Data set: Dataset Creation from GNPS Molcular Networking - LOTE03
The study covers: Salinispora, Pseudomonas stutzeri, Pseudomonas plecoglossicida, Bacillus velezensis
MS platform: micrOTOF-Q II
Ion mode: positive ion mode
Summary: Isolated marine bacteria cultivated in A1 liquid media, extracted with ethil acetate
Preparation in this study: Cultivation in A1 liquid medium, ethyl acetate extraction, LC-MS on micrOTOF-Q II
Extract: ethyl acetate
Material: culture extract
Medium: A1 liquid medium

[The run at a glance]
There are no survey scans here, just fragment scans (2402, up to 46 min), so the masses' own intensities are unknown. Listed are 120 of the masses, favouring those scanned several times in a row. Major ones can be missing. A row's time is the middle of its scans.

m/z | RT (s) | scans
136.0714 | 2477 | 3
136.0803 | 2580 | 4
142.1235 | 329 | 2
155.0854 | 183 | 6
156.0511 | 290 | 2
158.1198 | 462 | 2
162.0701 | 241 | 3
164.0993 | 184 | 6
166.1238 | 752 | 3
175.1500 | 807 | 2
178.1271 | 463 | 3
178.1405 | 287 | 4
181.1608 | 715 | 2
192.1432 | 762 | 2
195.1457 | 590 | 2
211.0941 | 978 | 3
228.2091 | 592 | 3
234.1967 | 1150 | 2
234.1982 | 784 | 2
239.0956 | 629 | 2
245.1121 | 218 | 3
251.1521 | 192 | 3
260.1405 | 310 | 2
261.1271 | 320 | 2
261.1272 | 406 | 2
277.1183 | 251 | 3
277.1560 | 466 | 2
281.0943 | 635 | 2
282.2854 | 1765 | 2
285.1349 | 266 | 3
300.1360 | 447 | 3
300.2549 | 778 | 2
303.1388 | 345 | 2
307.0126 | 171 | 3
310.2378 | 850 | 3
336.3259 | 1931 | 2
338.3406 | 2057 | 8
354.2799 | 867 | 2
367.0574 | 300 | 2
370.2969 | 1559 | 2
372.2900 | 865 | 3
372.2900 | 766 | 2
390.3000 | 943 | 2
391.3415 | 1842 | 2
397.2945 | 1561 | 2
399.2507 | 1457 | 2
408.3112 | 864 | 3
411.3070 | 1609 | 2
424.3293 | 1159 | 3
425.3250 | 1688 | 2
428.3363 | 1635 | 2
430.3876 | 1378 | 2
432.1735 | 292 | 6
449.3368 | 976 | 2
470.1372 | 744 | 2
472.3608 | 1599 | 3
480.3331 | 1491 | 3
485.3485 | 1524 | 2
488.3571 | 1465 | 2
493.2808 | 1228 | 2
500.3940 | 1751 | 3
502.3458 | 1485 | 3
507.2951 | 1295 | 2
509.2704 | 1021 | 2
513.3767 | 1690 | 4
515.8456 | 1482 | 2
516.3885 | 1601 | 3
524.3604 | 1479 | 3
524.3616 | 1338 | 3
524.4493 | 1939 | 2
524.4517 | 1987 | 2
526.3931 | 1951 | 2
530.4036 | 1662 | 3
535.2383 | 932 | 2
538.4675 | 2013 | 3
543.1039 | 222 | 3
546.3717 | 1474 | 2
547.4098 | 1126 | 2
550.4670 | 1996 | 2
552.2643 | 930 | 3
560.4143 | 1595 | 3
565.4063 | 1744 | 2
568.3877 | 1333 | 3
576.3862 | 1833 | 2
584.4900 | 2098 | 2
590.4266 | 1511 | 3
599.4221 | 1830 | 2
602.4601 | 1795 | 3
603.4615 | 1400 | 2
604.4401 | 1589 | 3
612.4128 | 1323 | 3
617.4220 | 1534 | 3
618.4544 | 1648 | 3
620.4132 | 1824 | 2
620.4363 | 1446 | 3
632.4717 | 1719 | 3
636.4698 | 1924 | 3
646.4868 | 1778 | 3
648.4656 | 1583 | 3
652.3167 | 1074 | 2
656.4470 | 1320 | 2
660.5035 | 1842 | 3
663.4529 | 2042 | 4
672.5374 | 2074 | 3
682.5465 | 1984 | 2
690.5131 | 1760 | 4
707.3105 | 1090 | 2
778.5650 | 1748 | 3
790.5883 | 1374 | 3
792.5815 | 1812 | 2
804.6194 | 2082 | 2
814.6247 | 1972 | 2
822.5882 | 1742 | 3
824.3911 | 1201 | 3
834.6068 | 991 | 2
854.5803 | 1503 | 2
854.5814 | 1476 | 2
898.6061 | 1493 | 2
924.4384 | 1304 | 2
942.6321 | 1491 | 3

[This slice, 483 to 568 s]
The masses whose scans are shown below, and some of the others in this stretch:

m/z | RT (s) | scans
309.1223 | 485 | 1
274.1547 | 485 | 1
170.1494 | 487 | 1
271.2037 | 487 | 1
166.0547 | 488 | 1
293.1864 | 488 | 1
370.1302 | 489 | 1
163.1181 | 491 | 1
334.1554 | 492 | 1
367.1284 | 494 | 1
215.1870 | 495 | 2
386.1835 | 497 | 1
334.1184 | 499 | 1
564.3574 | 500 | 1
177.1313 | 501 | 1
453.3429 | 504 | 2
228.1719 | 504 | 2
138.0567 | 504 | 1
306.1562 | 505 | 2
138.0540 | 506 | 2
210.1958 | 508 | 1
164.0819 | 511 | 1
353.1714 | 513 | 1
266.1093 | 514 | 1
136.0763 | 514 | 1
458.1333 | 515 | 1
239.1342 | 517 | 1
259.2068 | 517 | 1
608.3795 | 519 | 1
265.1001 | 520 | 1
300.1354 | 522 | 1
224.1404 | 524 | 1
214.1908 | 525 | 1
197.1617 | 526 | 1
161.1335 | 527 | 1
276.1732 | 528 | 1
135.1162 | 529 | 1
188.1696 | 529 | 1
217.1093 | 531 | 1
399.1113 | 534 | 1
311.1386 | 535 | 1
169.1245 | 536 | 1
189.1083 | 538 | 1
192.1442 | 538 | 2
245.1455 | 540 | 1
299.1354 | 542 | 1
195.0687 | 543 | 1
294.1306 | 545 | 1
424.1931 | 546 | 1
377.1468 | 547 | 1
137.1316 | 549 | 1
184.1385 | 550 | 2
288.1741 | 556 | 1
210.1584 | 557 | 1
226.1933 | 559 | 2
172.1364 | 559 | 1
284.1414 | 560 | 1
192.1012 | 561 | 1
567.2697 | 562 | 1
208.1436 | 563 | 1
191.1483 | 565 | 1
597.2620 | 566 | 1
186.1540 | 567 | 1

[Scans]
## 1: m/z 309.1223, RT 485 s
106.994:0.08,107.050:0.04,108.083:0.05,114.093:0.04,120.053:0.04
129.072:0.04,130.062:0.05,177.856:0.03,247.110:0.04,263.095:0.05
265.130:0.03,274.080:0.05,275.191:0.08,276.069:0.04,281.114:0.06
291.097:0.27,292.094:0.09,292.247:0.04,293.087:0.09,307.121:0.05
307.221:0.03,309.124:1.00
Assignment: Precursor loses NH3 to 292.094, CO2 to 265.130. By mass alone: 108.083 C7H10N+.

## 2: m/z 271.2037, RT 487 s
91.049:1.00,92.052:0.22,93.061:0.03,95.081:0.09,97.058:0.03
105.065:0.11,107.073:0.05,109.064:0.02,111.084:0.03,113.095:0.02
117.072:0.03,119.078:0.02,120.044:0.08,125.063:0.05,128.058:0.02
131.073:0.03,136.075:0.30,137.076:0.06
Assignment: Candidate ion formulas, none certain: C14H27N2O3+, score 0.36.

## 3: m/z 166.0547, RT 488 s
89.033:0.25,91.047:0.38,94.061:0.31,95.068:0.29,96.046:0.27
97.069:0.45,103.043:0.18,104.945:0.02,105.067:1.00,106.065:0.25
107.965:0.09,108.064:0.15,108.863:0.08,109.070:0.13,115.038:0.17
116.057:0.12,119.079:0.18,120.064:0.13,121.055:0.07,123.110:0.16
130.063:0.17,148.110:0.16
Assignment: Not annotated.

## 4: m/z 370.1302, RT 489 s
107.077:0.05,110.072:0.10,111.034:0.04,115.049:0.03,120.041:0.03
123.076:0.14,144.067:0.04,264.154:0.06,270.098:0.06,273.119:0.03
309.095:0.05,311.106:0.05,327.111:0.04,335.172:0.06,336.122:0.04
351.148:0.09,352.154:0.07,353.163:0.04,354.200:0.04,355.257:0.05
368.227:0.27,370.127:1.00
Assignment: By mass alone: 115.049 C4H7N2O2+.

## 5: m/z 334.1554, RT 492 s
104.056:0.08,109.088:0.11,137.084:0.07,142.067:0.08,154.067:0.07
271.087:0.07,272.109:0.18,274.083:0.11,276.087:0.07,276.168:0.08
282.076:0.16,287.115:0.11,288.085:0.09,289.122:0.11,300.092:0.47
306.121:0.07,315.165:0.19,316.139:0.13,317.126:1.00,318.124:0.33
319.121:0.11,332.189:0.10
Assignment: Precursor loses NH3 to 317.126.

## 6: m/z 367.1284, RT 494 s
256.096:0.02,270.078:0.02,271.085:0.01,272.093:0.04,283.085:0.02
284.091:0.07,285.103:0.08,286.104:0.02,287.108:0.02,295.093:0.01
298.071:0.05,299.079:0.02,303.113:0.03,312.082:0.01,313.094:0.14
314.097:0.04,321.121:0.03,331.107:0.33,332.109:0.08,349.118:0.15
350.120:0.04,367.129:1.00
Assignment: Best ion formula, uncertain: C20H19N2O5+. (p = 0.66).
Assigned peaks: 256.096: C15H14NO3+ (loss of C5H5NO2) | 270.078: C15H12NO4+ (loss of C5H7NO) | 271.085: C18H11N2O+ | 272.093: C15H14NO4+ (loss of C5H5NO) | 283.085: C19H11N2O+ | 284.091: C16H14NO4+ (loss of C4H5NO) | 285.103: C19H13N2O+ | 298.071: C16H12NO5+ (loss of C4H7N) | 303.113: C19H15N2O2+ (loss of CH2O2 + H2O) | 321.121: C19H17N2O3+ (loss of CH2O2) | 331.107: C20H15N2O3+ (loss of 2 H2O) | 349.118: C20H17N2O4+ (loss of H2O) | 367.129: C20H19N2O5+ (precursor)

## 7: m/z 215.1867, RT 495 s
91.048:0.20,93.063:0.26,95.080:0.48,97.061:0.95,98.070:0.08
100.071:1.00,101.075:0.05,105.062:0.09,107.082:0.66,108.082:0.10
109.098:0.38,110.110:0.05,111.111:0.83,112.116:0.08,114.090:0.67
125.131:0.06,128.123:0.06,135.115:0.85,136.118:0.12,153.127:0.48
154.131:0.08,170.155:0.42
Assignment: Not annotated.

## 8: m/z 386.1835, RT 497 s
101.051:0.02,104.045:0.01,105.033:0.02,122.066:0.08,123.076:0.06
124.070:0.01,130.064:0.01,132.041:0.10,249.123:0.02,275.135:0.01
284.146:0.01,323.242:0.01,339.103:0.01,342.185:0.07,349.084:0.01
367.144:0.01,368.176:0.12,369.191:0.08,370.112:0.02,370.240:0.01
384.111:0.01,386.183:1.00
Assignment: Best ion formula, uncertain: C19H24N5O4+. A better scan would help confirm this. (p = 0.77).
Assigned peaks: 105.033: C7H5O+ | 123.076: C3H11N2O3+ | 130.064: C9H8N+ | 132.041: C3H6N3O3+ | 249.123: C13H17N2O3+ (loss of C6H7N3O) | 368.176: C19H22N5O3+ (loss of H2O) | 386.183: C19H24N5O4+ (precursor)

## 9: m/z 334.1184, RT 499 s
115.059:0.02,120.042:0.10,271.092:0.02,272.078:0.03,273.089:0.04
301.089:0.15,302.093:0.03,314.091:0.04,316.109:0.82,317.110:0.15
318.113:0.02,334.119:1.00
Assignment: Precursor loses H2O to 316.109. Candidate ion formulas, none certain: C16H17FN3O4+, score 0.55. If right, neutral C16H16FN3O4, [M+H]+. Assuming C16H17FN3O4+: assigned product ions: 316.109 C16H15FN3O3+, 273.089 C14H13N2O4+.

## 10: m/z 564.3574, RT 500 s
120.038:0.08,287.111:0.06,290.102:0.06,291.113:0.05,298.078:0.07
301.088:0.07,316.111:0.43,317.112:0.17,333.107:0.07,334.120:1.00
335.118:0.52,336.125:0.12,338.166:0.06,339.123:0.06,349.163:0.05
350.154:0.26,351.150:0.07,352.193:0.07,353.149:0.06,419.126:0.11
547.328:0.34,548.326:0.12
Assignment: Precursor loses NH3 to 547.328.

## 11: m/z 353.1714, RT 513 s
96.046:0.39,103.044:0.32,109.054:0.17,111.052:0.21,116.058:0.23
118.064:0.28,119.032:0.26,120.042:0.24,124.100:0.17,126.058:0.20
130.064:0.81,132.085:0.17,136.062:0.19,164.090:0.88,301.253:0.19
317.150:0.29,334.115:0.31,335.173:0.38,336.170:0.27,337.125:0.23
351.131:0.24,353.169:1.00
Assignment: Precursor loses 2 H2O to 317.150. By mass alone: 96.046 C5H6NO+.

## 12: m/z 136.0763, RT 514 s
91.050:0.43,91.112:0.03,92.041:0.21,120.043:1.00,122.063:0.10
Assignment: The ion is C8H10NO+. A better scan would help confirm this. (p = 0.98).
Assigned peaks: 120.043: C7H6NO+ (loss of CH4)

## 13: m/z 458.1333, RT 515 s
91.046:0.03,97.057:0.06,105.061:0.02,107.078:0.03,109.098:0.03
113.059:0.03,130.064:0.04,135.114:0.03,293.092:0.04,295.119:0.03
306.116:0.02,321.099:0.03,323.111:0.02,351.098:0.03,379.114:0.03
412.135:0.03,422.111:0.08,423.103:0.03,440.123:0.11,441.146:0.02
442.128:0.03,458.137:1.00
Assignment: Precursor loses H2O to 440.123, 2 H2O to 422.111.

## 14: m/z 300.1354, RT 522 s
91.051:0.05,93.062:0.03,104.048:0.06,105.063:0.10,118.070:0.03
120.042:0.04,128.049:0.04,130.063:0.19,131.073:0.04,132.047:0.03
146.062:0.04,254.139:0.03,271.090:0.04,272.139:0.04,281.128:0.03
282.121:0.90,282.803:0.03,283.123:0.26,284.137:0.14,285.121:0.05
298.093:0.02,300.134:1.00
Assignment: Ion C16H18N3O3+, likely [M+H]+ of C16H17N3O3; structure open. A better scan would help confirm this. (p = 0.81).
Candidates for C16H17N3O3 [M+H]+, with the chance of each: O=C1C2CC3(O)c4ccccc4NC3N2C(=O)C2CCCN12 (0.18) | O=C1NC(CC23OC2Nc2ccccc23)C(=O)N2CCCC12 (in silico) (0.05) | CC12CCC(=O)N1C(Cc1c[nH]c3ccccc13)C(=O)N2O (0.03) | not listed (0.74)
Assigned peaks: 91.051: C2H7N2O2+ | 104.048: C7H6N+ (loss of C9H12N2O3) | 128.049: C9H6N+ (loss of C7H12N2O3) | 146.062: C9H8NO+ (loss of C7H10N2O2) | 272.139: C15H18N3O2+ (loss of CO) | 282.121: C16H16N3O2+ (loss of H2O) | 300.134: C16H18N3O3+ (precursor)

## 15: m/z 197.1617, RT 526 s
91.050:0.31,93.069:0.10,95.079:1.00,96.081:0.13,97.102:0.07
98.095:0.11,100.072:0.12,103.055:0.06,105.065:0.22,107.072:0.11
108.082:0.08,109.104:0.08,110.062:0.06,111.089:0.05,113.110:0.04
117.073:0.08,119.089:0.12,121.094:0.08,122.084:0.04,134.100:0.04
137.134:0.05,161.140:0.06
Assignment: By mass alone: 98.095 C6H12N+.

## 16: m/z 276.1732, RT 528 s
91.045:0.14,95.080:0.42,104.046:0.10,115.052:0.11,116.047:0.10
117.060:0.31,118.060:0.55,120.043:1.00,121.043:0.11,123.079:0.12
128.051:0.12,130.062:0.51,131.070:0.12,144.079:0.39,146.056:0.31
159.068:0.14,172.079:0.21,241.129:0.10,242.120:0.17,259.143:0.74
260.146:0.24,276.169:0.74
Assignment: Candidate ion formulas, none certain: C15H22N3O2+, score 0.63. If right, neutral C15H21N3O2, [M+H]+. Assuming C15H22N3O2+: assigned ions: 259.143 C15H19N2O2+, 144.079 C10H10N+, 130.062 C4H8N3O2+, 128.051 C9H6N+, 120.043 C7H6NO+, 118.060 C3H8N3O2+, 116.047 C3H6N3O2+, 115.052 C4H7N2O2+.

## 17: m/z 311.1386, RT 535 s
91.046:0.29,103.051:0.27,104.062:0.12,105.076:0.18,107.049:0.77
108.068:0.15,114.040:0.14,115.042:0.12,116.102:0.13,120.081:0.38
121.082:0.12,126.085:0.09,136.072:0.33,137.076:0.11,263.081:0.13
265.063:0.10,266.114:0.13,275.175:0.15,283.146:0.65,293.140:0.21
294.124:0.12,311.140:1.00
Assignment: Best ion formula, uncertain: C18H19N2O3+. A better scan would help confirm this.

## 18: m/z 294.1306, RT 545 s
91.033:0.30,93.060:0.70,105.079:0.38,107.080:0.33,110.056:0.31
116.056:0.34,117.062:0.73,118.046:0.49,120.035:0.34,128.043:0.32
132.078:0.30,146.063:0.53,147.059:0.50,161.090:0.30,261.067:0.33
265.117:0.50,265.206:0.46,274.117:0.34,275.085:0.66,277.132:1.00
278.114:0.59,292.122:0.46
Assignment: Precursor loses C6H10O5 to 132.078.

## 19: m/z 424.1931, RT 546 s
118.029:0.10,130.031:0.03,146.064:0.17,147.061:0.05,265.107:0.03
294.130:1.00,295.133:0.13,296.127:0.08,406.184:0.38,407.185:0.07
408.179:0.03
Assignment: Precursor loses H2O to 406.184. Candidate ion formulas, none certain: C20H30N3O5S+, score 0.18.

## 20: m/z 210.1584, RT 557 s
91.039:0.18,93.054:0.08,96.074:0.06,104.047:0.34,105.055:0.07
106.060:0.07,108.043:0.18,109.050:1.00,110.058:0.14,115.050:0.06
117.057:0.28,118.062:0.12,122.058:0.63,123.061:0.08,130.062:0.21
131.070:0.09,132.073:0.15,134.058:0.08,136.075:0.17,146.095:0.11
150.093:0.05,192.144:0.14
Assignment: No confident match or formula.

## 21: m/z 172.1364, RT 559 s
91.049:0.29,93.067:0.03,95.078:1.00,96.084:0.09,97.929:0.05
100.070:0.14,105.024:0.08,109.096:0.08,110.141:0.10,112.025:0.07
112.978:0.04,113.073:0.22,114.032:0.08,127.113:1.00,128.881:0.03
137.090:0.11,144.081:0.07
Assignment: Precursor loses CH3NO to 127.113.

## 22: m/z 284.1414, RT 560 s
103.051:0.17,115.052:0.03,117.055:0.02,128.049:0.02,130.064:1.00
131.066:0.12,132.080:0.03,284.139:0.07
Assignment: C16H17N3O2, seen as [M+H]+. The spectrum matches cyclo(L-Trp-L-Pro), O=C1NC(Cc2c[nH]c3ccccc23)C(=O)N2CCCC12 (MSI level 2). Compound class: Organic acids and derivatives / Carboxylic acids and derivatives.
Assigned peaks: 103.051: C3H7N2O2+ (loss of C13H11N) | 130.064: C9H8N+ indolylmethyl (quinolinium) | 132.080: C9H10N+ (loss of C7H8N2O2) | 284.139: C16H18N3O2+ (precursor)

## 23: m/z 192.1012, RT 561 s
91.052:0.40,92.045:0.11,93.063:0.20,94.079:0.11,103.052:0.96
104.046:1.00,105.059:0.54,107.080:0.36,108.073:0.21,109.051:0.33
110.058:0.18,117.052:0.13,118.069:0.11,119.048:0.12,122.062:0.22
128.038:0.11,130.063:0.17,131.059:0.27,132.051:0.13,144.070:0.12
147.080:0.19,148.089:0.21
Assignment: Precursor loses CH3NO to 147.080.

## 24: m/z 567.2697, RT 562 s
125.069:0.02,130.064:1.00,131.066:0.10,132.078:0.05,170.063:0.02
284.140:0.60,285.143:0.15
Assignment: The ion is C32H35N6O4+. (p = 1.00). Class: Carboxylic acids and derivatives.
Assigned peaks: 130.064: C9H8N+ | 132.078: C4H10N3O2+ | 284.140: C16H18N3O2+

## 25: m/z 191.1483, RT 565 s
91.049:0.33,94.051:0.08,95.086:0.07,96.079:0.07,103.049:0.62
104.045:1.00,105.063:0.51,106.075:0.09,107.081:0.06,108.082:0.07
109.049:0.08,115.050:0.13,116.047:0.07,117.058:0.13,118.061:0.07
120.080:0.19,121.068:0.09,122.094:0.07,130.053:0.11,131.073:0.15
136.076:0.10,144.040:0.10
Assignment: By mass alone: 103.049 C3H7N2O2+.

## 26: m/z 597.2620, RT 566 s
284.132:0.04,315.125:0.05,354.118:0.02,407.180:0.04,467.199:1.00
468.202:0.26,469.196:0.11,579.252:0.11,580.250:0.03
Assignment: Precursor loses H2O to 579.252. Candidate ion formulas, none certain: C35H37N2O7+, score 0.24.

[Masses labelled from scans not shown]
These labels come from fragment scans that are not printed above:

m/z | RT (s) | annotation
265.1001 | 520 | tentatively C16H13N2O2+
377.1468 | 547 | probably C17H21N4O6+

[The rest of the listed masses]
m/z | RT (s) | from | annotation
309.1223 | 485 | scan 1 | unknown
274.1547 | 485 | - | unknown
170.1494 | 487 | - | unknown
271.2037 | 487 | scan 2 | unknown
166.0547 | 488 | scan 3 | unknown
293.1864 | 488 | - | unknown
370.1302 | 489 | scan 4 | unknown
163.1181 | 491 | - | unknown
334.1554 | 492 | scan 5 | unknown
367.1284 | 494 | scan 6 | tentatively C20H19N2O5+
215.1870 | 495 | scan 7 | unknown
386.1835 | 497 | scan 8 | tentatively C19H24N5O4+
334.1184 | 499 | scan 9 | unknown
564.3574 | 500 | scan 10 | unknown
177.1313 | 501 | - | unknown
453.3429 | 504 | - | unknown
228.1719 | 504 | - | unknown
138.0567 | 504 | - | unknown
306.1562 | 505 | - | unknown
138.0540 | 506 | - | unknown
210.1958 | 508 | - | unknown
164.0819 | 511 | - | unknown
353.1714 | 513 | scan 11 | unknown
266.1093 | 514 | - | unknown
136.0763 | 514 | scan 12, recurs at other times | probably C8H10NO+ (perhaps background, or a peak's tail)
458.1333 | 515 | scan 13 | unknown
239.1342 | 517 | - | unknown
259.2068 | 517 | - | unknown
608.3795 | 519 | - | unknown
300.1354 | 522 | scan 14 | probably C16H17N3O3 [M+H]+
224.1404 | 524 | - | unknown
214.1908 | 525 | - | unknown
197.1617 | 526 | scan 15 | unknown
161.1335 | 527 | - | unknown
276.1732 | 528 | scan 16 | unknown
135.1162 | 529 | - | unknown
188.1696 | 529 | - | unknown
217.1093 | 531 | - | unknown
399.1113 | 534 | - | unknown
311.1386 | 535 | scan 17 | tentatively C18H19N2O3+
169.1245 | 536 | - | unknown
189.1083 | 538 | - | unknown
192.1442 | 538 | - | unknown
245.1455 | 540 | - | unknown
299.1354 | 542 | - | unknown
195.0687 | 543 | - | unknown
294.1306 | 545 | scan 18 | unknown
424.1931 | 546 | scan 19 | unknown
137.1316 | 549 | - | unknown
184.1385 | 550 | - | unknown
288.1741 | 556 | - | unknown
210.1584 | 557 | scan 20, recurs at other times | unknown (perhaps background, or a peak's tail)
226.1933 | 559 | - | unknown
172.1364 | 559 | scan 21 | unknown
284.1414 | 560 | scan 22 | putatively cyclo(L-Trp-L-Pro), C16H17N3O2 [M+H]+
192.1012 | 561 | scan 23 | unknown
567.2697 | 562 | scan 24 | C32H35N6O4+
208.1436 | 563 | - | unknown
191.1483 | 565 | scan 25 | unknown
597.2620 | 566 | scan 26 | unknown
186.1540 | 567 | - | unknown